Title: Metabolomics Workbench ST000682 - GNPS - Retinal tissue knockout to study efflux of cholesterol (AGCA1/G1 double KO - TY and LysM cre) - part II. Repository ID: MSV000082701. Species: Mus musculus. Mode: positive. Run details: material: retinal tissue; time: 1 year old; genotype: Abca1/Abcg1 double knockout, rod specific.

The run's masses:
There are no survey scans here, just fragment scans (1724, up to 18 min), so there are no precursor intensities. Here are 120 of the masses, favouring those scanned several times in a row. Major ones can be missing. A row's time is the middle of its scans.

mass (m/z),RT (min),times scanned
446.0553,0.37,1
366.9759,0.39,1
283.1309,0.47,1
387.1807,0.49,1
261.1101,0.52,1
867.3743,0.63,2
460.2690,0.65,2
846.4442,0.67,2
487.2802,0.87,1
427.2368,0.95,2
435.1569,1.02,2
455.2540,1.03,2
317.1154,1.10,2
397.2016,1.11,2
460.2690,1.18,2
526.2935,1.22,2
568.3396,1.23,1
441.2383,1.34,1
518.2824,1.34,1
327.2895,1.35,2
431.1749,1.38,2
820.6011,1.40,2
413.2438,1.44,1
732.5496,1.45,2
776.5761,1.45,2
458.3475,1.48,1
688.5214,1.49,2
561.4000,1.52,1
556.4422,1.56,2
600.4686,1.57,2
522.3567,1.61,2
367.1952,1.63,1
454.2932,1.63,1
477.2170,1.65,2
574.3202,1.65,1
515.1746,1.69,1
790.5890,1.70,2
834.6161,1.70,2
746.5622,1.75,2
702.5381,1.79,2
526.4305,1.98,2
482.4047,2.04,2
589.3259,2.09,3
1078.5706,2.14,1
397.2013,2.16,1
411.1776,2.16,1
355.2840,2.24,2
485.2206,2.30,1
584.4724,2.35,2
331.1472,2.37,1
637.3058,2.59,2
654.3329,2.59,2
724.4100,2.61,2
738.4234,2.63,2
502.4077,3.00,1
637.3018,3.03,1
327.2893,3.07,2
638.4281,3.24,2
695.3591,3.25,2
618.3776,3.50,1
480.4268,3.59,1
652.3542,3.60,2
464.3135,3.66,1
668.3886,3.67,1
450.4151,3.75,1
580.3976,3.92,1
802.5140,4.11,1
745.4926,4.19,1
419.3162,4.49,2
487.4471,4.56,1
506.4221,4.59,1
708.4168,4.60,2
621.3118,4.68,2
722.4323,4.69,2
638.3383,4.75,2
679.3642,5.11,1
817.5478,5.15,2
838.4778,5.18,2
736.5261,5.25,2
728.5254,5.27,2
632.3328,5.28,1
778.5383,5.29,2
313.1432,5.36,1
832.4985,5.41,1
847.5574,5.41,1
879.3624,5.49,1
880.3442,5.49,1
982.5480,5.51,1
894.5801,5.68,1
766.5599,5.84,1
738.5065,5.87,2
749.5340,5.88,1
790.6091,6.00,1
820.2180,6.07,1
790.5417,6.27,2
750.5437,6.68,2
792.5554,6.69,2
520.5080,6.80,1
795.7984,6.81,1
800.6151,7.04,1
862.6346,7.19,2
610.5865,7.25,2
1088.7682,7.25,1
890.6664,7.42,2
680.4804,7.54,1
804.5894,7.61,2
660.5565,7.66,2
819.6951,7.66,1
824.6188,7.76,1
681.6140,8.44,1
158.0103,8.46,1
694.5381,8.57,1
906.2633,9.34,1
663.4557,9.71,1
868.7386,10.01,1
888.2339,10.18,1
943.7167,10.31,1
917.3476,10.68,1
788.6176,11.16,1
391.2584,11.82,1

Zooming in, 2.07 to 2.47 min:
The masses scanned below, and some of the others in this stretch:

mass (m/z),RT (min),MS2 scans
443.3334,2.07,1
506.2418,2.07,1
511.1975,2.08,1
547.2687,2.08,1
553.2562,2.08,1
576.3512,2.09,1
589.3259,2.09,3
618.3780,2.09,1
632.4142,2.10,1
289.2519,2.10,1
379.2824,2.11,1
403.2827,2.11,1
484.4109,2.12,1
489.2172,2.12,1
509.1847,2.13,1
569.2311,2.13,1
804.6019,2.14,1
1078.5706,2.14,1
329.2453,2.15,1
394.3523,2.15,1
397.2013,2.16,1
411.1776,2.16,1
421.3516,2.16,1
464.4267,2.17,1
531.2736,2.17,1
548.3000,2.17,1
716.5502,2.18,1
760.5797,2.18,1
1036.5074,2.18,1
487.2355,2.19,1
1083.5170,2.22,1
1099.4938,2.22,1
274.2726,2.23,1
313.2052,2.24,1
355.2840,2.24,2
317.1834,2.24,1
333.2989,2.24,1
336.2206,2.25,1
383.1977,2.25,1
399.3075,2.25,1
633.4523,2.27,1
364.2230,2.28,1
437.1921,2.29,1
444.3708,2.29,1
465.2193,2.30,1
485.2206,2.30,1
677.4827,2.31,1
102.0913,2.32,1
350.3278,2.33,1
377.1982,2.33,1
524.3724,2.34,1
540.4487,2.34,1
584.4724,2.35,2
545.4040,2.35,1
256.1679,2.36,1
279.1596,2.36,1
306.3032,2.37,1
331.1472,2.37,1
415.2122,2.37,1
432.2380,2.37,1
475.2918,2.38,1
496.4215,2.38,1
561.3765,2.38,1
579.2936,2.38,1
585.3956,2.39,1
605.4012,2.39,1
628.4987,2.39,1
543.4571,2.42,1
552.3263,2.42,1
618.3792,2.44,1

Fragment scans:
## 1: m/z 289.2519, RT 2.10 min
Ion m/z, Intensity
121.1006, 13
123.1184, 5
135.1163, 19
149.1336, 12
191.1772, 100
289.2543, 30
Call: Ion formula C20H33O+; adduct and structure open. Some main peaks are unassigned, so the spectrum may be mixed.

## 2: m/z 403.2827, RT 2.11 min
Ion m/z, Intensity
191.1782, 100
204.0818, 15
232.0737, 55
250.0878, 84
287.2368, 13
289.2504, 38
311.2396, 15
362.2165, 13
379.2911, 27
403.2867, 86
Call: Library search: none. Formula: undetermined.

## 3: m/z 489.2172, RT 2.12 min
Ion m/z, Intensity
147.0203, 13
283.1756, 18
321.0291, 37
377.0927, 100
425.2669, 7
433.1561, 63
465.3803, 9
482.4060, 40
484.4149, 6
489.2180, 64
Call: Best ion formula, uncertain: C23H39O7P2+. Another ion of the same compound would help confirm this. Estimated probability 0.78.
Peak formulas, by exact mass:
m/z 489.2180 precursor
m/z 433.1561 C19H31O7P2+ loss of C4H8
m/z 377.0927 C15H23O7P2+
m/z 321.0291 C11H15O7P2+
m/z 147.0203 C5H8O3P+

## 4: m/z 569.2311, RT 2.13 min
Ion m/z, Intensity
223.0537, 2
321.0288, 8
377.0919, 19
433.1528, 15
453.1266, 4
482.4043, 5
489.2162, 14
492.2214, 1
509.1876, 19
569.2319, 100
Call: Best ion formula, uncertain: C33H38KO6+. Another ion of the same compound would help confirm this.

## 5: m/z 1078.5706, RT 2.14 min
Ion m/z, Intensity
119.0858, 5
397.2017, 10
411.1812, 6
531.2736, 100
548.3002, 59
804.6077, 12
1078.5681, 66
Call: Best ion formula, uncertain: C66H80NO12+. Another ion of the same compound would help confirm this. Some main peaks are unassigned, so the spectrum may be mixed.

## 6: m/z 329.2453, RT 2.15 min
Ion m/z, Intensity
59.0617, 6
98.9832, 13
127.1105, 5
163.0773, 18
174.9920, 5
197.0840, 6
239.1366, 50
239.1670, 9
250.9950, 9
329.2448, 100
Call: Best ion formula, uncertain: C20H34NaO2+. Another ion of the same compound would help confirm this.

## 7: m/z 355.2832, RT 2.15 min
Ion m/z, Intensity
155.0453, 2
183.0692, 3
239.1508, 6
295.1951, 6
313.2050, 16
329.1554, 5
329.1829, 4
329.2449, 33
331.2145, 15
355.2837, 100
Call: Best ion formula, uncertain: C19H40NaO4+. Another ion of the same compound would help confirm this.

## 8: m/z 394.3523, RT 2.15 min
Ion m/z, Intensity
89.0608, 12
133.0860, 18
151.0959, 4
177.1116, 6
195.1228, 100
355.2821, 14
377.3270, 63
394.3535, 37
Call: C21H48NO5+; most likely C21H44O5 as [M+NH4]+. No structure assigned. Estimated probability 0.95.
Peak formulas, by exact mass:
m/z 394.3535 precursor
m/z 377.3270 C21H45O5+ loss of NH3
m/z 195.1228 C8H19O5+
m/z 151.0959 C6H15O4+
Candidates for C21H44O5 [M+NH4]+, with the chance of each:
2-[2-[2-(2-tridecoxyethoxy)ethoxy]ethoxy]ethanol, CCCCCCCCCCCCCOCCOCCOCCOCCO: 0.26
2-[2-[2-[2-(11-methyldodecoxy)ethoxy]ethoxy]ethoxy]ethanol, CC(C)CCCCCCCCCCOCCOCCOCCOCCO: 0.03
not listed: 0.71

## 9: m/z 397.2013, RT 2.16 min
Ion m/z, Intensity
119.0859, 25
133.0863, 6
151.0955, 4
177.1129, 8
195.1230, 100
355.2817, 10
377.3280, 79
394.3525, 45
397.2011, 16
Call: Best ion formula, uncertain: C24H29O5+. The call may need more than this one scan. Estimated probability 0.60.
Peak formulas, by exact mass:
m/z 397.2011 precursor
m/z 195.1230 C8H19O5+
m/z 151.0955 C6H15O4+
m/z 119.0859 C9H11+

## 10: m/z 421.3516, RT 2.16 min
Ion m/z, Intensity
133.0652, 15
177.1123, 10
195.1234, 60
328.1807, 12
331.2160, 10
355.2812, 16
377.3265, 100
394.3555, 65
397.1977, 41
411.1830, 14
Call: C23H49O6+; most likely C23H48O6 as [M+H]+. No structure assigned. A better scan would help confirm this. Estimated probability 0.79.
Peak formulas, by exact mass:
m/z 377.3265 C21H45O5+ loss of C2H4O
m/z 195.1234 C8H19O5+
m/z 133.0652 C9H9O+
Candidates for C23H48O6 [M+H]+, with the chance of each:
2-[2-[2-[2-(2-tridecoxyethoxy)ethoxy]ethoxy]ethoxy]ethanol, CCCCCCCCCCCCCOCCOCCOCCOCCOCCO: 0.36
CC(C)CCCCCCCCCCOCCOCCOCCOCCOCCO: 0.04
not listed: 0.60

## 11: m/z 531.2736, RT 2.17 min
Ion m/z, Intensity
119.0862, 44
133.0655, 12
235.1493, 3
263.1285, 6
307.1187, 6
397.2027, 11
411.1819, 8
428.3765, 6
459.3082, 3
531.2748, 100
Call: Best ion formula, uncertain: C33H39O6+. Another ion of the same compound would help confirm this. Estimated probability 0.88.
Peak formulas, by exact mass:
m/z 531.2748 precursor
m/z 411.1819 C24H27O6+
m/z 397.2027 C24H29O5+
m/z 307.1187 C16H19O6+
m/z 263.1285 C15H19O4+
m/z 235.1493 C18H19+
m/z 133.0655 C9H9O+
m/z 119.0862 C9H11+

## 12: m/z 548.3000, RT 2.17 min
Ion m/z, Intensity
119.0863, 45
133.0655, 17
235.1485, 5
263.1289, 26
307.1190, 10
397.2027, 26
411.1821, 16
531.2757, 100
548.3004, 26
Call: C33H42NO6+; most likely C33H38O6 as [M+NH4]+. No structure assigned. Estimated probability 0.90.
Peak formulas, by exact mass:
m/z 548.3004 precursor
m/z 531.2757 C33H39O6+ loss of NH3
m/z 411.1821 C24H27O6+
m/z 397.2027 C24H29O5+
m/z 307.1190 C16H19O6+
m/z 263.1289 C15H19O4+
m/z 235.1485 C18H19+
m/z 133.0655 C9H9O+
m/z 119.0863 C9H11+

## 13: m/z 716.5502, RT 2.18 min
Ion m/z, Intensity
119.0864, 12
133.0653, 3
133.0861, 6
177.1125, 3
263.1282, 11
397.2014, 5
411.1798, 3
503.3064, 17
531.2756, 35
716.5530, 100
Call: C36H78NO12+; most likely C36H74O12 as [M+NH4]+. No structure assigned. Estimated probability 0.75. Class: Organooxygen compounds.
Peak formulas, by exact mass:
m/z 716.5530 precursor
m/z 503.3064 C22H47O12+
m/z 263.1282 C15H19O4+
m/z 177.1125 C8H17O4+
m/z 133.0861 C6H13O3+
m/z 133.0653 C9H9O+
m/z 119.0864 C9H11+
Candidates for C36H74O12 [M+NH4]+, with the chance of each:
CCCCCCCCCCCCCCOCCOCCOCCOCCOCCOCCOCCOCCOCCOCCOCCO: 0.33
CCCCCCCCCCCCC(C)OCCOCCOCCOCCOCCOCCOCCOCCOCCOCCOCCO (in silico): 0.03
not listed: 0.64

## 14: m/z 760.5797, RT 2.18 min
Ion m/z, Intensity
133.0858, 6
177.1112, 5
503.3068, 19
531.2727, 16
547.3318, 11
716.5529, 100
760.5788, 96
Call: Best ion formula, uncertain: C38H82NO13+. A better scan would help confirm this.

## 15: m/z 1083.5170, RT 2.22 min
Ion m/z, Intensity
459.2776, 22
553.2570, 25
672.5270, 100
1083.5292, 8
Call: Comes out with scan 12, and together they fit one molecule, C33H38O6, as [M+NH4]+ there and [2M+Na]+ here. That would make the ion C66H76NaO12+.

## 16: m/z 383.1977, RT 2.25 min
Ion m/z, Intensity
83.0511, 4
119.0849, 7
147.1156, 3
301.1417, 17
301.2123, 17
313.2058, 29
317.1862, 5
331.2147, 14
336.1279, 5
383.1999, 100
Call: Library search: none. Formula: undetermined. Fragments with one fitting formula: 119.0849 C9H11+.

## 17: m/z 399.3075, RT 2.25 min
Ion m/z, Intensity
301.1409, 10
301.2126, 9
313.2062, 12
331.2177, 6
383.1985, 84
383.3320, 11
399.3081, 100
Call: Best ion formula, uncertain: C21H44NaO5+. A better scan would help confirm this. Some main peaks are unassigned, so the spectrum may be mixed.

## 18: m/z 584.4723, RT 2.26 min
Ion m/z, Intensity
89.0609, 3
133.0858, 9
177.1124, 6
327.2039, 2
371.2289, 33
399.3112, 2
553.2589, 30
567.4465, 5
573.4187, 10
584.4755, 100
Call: C30H66NO9+; most likely C30H62O9 as [M+NH4]+. No structure assigned. Estimated probability 0.76.
Peak formulas, by exact mass:
m/z 584.4755 precursor
m/z 567.4465 C30H63O9+ loss of NH3
m/z 371.2289 C16H35O9+
m/z 327.2039 C14H31O8+
m/z 177.1124 C8H17O4+
m/z 133.0858 C6H13O3+
Candidates for C30H62O9 [M+NH4]+, with the chance of each:
CCCCCCCCCCCCCCOCCOCCOCCOCCOCCOCCOCCOCCO: 0.43
CCCCCCCCCCCCC(C)OCCOCCOCCOCCOCCOCCOCCOCCO (in silico): 0.05
not listed: 0.52

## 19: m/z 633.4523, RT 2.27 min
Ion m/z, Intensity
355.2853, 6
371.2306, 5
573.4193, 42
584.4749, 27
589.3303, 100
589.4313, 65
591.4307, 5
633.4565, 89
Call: Best ion formula, uncertain: C32H66NaO10+. Another ion of the same compound would help confirm this. Some main peaks are unassigned, so the spectrum may be mixed.

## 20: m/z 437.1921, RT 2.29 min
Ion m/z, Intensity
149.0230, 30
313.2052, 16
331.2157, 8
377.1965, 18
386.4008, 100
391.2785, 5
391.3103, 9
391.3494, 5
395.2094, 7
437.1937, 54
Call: Best ion formula, uncertain: C24H30NaO6+. May be an in-source fragment. Some main peaks are unassigned, so the spectrum may be mixed.

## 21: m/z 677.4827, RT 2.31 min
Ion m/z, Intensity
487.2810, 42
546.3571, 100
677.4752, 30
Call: Best ion formula, uncertain: C34H70NaO11+. Another ion of the same compound would help confirm this. Some main peaks are unassigned, so the spectrum may be mixed.

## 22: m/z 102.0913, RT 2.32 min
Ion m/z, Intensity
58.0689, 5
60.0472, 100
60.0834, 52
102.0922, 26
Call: Best ion formula, uncertain: C5H12NO+. Some main peaks are unassigned, so the spectrum may be mixed.

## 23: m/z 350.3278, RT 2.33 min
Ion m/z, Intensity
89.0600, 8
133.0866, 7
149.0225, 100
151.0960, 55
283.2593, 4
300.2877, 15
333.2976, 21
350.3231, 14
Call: Best ion formula, uncertain: C19H44NO4+.

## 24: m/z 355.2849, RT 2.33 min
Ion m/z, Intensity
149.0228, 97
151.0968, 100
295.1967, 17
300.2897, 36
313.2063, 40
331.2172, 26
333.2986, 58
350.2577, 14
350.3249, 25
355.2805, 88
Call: Best ion formula, uncertain: C19H40NaO4+.

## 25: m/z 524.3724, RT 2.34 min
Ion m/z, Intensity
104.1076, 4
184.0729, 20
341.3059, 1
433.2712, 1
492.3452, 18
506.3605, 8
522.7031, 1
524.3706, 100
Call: Lipid: LPC 18:0 (C26H54NO7P, [M+H]+).
Peak formulas, by exact mass:
m/z 524.3706 precursor
m/z 506.3605 C26H53NO6P+ loss of H2O
m/z 492.3452 C25H51NO6P+ loss of CH4O
m/z 341.3059 C21H41O3+
m/z 184.0729 C5H15NO4P+
m/z 104.1076 C5H14NO+

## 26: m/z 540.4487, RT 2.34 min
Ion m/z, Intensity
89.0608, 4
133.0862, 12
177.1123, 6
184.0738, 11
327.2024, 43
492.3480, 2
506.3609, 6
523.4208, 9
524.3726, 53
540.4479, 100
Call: C28H62NO8+; most likely C28H58O8 as [M+NH4]+. No structure assigned. Estimated probability 0.82.
Peak formulas, by exact mass:
m/z 540.4479 precursor
m/z 523.4208 C28H59O8+ loss of NH3
m/z 327.2024 C14H31O8+
Candidates for C28H58O8 [M+NH4]+, with the chance of each:
CCCCCCCCCCCCCCOCCOCCOCCOCCOCCOCCOCCO: 0.41
CCCCCCCCCCCCC(C)OCCOCCOCCOCCOCCOCCOCCO (in silico): 0.06
not listed: 0.53

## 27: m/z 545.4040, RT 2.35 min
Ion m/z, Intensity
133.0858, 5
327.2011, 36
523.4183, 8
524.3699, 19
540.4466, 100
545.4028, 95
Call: Appears at about the same time as scan 26, and the two masses fit one molecule, C28H58O8, as [M+NH4]+ there and [M+Na]+ here. The ion is then C28H58NaO8+.

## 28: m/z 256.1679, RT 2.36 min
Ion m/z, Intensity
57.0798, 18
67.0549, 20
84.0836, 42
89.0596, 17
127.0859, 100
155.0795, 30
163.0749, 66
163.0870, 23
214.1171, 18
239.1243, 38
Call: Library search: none. Formula: undetermined. Fragments with one fitting formula: 67.0549 C5H7+.

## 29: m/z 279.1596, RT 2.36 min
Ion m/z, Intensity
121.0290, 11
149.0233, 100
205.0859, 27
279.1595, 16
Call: C16H23O4+; most likely C16H22O4 as [M+H]+. No structure assigned. Estimated probability 0.97.
Peak formulas, by exact mass:
m/z 279.1595 precursor
m/z 205.0859 C12H13O3+ loss of C4H10O
m/z 149.0233 C8H5O3+
m/z 121.0290 C7H5O2+
Candidates for C16H22O4 [M+H]+, with the chance of each:
Octyl hydrogen phthalate, CCCCCCCCOC(=O)c1ccccc1C(=O)O: 0.44
Dibutyl phthalate, CCCCOC(=O)c1ccccc1C(=O)OCCCC: 0.09
Butyl isobutyl phthalate, CCCCOC(=O)c1ccccc1C(=O)OCC(C)C: 0.06
Diisobutyl phthalate, CC(C)COC(=O)c1ccccc1C(=O)OCC(C)C: 0.04
2-(5-methylheptoxycarbonyl)benzoic acid, CCC(C)CCCCOC(=O)c1ccccc1C(=O)O: 0.04
not listed: 0.33

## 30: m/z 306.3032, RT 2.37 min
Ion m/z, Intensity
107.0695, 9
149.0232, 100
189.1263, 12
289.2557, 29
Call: Best ion formula, uncertain: C17H40NO3+. A better scan would help confirm this.

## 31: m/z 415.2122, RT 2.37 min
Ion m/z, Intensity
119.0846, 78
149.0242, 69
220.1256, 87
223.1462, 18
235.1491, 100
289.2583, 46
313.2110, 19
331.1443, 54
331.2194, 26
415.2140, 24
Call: Best ion formula, uncertain: C24H31O6+. Estimated probability 0.83.
Peak formulas, by exact mass:
m/z 415.2140 precursor
m/z 235.1491 C18H19+
m/z 220.1256 C17H16+•
m/z 149.0242 C8H5O3+
m/z 119.0846 C9H11+
Candidates, with the chance of each:
Dimethyldibenzylidene sorbitol, Cc1ccc(C2OC3COC(c4ccc(C)c(C)c4)OC3C(C(O)CO)O2)cc1C as [M+H]+: 0.10
CCc1ccc(C2OC3COC(c4ccc(CC)cc4)OC3C(C(O)CO)O2)cc1 as [M+H]+: 0.04
Schizandrin, COc1cc2c(c(OC)c1OC)-c1c(cc(OC)c(OC)c1OC)CC(C)(O)C(C)C2 as [M+H-H2O]+: 0.04
not listed: 0.82

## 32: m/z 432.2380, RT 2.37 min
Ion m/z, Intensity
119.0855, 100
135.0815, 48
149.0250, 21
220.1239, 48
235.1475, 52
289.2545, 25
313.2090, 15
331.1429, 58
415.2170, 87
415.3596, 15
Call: Best ion formula, uncertain: C24H34NO6+. Another ion of the same compound would help confirm this. Estimated probability 0.78.
Peak formulas, by exact mass:
m/z 331.1429 C18H21NO5+•
m/z 235.1475 C18H19+
m/z 220.1239 C17H16+•
m/z 135.0815 C9H11O+
m/z 119.0855 C9H11+

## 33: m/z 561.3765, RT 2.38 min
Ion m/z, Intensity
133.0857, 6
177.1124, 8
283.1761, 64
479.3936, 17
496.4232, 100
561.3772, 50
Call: Comes out with scan 26, and together they fit one molecule, C28H58O8, as [M+NH4]+ there and [M+K]+ here. The ion is then C28H58KO8+.

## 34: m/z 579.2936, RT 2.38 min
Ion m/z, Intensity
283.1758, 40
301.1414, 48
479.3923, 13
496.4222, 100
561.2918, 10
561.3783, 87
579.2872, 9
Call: Ion formula C32H44NaO8+; adduct and structure open. Another ion of the same compound would help confirm this. Some main peaks are unassigned, so the spectrum may be mixed.

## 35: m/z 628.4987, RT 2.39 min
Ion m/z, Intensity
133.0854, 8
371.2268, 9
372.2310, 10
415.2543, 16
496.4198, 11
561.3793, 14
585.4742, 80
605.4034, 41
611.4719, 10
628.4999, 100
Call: Best ion formula, uncertain: C32H70NO10+. A better scan would help confirm this. Some main peaks are unassigned, so the spectrum may be mixed.

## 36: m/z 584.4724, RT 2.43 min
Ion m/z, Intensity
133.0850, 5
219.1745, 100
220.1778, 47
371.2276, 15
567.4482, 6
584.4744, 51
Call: C30H66NO9+; most likely C30H62O9 as [M+NH4]+. No structure assigned. A better scan would help confirm this. Estimated probability 0.73.
Peak formulas, by exact mass:
m/z 584.4744 precursor
m/z 567.4482 C30H63O9+ loss of NH3
m/z 371.2276 C16H35O9+
m/z 219.1745 C15H23O+
m/z 133.0850 C6H13O3+
Candidates for C30H62O9 [M+NH4]+, with the chance of each:
CCCCCCCCCCCCCCOCCOCCOCCOCCOCCOCCOCCOCCO: 0.31
CCCCCCCCCCCCC(C)OCCOCCOCCOCCOCCOCCOCCOCCO (in silico): 0.03
not listed: 0.66

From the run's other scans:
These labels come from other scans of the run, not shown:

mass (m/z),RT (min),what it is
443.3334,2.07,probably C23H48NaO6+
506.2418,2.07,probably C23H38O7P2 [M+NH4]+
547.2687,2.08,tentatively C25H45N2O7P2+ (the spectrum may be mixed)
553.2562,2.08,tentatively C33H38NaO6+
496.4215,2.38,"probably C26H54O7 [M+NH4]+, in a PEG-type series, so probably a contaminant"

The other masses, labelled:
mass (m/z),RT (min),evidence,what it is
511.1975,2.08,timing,probably [M+Na]+ of the molecule that gives 506.2418 (C23H38O7P2)
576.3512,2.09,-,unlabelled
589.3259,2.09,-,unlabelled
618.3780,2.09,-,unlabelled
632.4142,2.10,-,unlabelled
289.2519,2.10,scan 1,probably C20H33O+ (the spectrum may be mixed)
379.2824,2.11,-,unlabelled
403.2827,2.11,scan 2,unlabelled
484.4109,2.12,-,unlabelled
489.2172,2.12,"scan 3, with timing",probably [M+H]+ of the molecule that gives 506.2418 (C23H38O7P2)
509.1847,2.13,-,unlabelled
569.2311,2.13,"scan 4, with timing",probably [M+K]+ of the molecule that gives 548.3000 (C33H38O6)
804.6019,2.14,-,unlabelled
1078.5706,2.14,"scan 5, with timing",probably [2M+NH4]+ of the molecule that gives 548.3000 (C33H38O6)
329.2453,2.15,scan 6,tentatively C20H34NaO2+
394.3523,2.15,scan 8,"probably C21H44O5 [M+NH4]+, in a PEG-type series, so probably a contaminant"
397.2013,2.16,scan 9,tentatively C24H29O5+
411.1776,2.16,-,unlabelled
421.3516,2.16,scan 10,probably C23H48O6 [M+H]+
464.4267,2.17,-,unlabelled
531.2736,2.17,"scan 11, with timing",probably [M+H]+ of the molecule that gives 548.3000 (C33H38O6)
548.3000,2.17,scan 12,probably C33H38O6 [M+NH4]+
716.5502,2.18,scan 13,probably C36H74O12 [M+NH4]+
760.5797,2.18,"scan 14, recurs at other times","tentatively C38H82NO13+ (perhaps background, or a peak's tail)"
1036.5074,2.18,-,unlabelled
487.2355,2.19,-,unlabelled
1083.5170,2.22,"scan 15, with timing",probably [2M+Na]+ of the molecule that gives 548.3000 (C33H38O6)
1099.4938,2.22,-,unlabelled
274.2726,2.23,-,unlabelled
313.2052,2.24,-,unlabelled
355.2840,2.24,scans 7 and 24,tentatively C19H40NaO4+
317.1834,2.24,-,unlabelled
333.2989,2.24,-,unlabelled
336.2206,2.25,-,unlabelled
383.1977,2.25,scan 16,unlabelled
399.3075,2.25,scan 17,tentatively C21H44NaO5+ (the spectrum may be mixed)
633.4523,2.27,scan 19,tentatively C32H66NaO10+ (the spectrum may be mixed)
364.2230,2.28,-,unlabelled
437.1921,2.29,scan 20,tentatively C24H30NaO6+ (the spectrum may be mixed)
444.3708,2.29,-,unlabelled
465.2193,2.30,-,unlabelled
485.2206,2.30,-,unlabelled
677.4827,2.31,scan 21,tentatively C34H70NaO11+ (the spectrum may be mixed)
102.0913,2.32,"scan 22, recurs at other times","tentatively C5H12NO+ (the spectrum may be mixed) (perhaps background, or a peak's tail)"
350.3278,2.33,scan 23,"tentatively C19H44NO4+, in a PEG-type series, so probably a contaminant"
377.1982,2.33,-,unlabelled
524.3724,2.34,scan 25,"LPC 18:0, C26H54NO7P [M+H]+"
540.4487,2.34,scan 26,"probably C28H58O8 [M+NH4]+, in a PEG-type series, so probably a contaminant"
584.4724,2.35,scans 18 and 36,"probably C30H62O9 [M+NH4]+, in a PEG-type series, so probably a contaminant"
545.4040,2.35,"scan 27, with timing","probably [M+Na]+ of the molecule that gives 540.4487 (C28H58O8), in a PEG-type series, so probably a contaminant"
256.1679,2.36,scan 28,unlabelled
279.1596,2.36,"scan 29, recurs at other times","probably C16H22O4 [M+H]+ (perhaps background, or a peak's tail)"
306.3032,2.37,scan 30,"tentatively C17H40NO3+, in a PEG-type series, so probably a contaminant"
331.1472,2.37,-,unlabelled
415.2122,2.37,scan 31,tentatively C24H31O6+
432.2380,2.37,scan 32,tentatively C24H34NO6+
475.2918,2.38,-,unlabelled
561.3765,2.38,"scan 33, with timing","probably [M+K]+ of the molecule that gives 540.4487 (C28H58O8), in a PEG-type series, so probably a contaminant"
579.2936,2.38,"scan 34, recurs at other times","probably C32H44NaO8+ (the spectrum may be mixed) (perhaps background, or a peak's tail)"
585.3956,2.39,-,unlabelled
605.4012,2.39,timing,"probably [M+K]+ of the molecule that gives 584.4724 (C30H62O9), in a PEG-type series, so probably a contaminant"
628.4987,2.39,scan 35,"tentatively C32H70NO10+ (the spectrum may be mixed), in a PEG-type series, so probably a contaminant"
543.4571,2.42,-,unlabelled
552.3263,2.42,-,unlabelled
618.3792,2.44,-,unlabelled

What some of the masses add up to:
- At 2.07 min, 3 masses probably come from one molecule, C23H38O7P2: 506.2418 [M+NH4]+, 489.2172 [M+H]+ and 511.1975 [M+Na]+.
- At 2.17 min, 5 masses probably come from one molecule, C33H38O6: 548.3000 [M+NH4]+, 531.2736 [M+H]+, 569.2311 [M+K]+, 1083.5170 [2M+Na]+ and 1078.5706 [2M+NH4]+.
- At 2.34 min, 3 masses probably come from one molecule, C28H58O8, in a PEG-type series, so probably a contaminant: 540.4487 [M+NH4]+, 545.4040 [M+Na]+ and 561.3765 [M+K]+.
- At 2.35 min, 2 masses probably come from one molecule, C30H62O9, in a PEG-type series, so probably a contaminant: 584.4724 [M+NH4]+ and 605.4012 [M+K]+.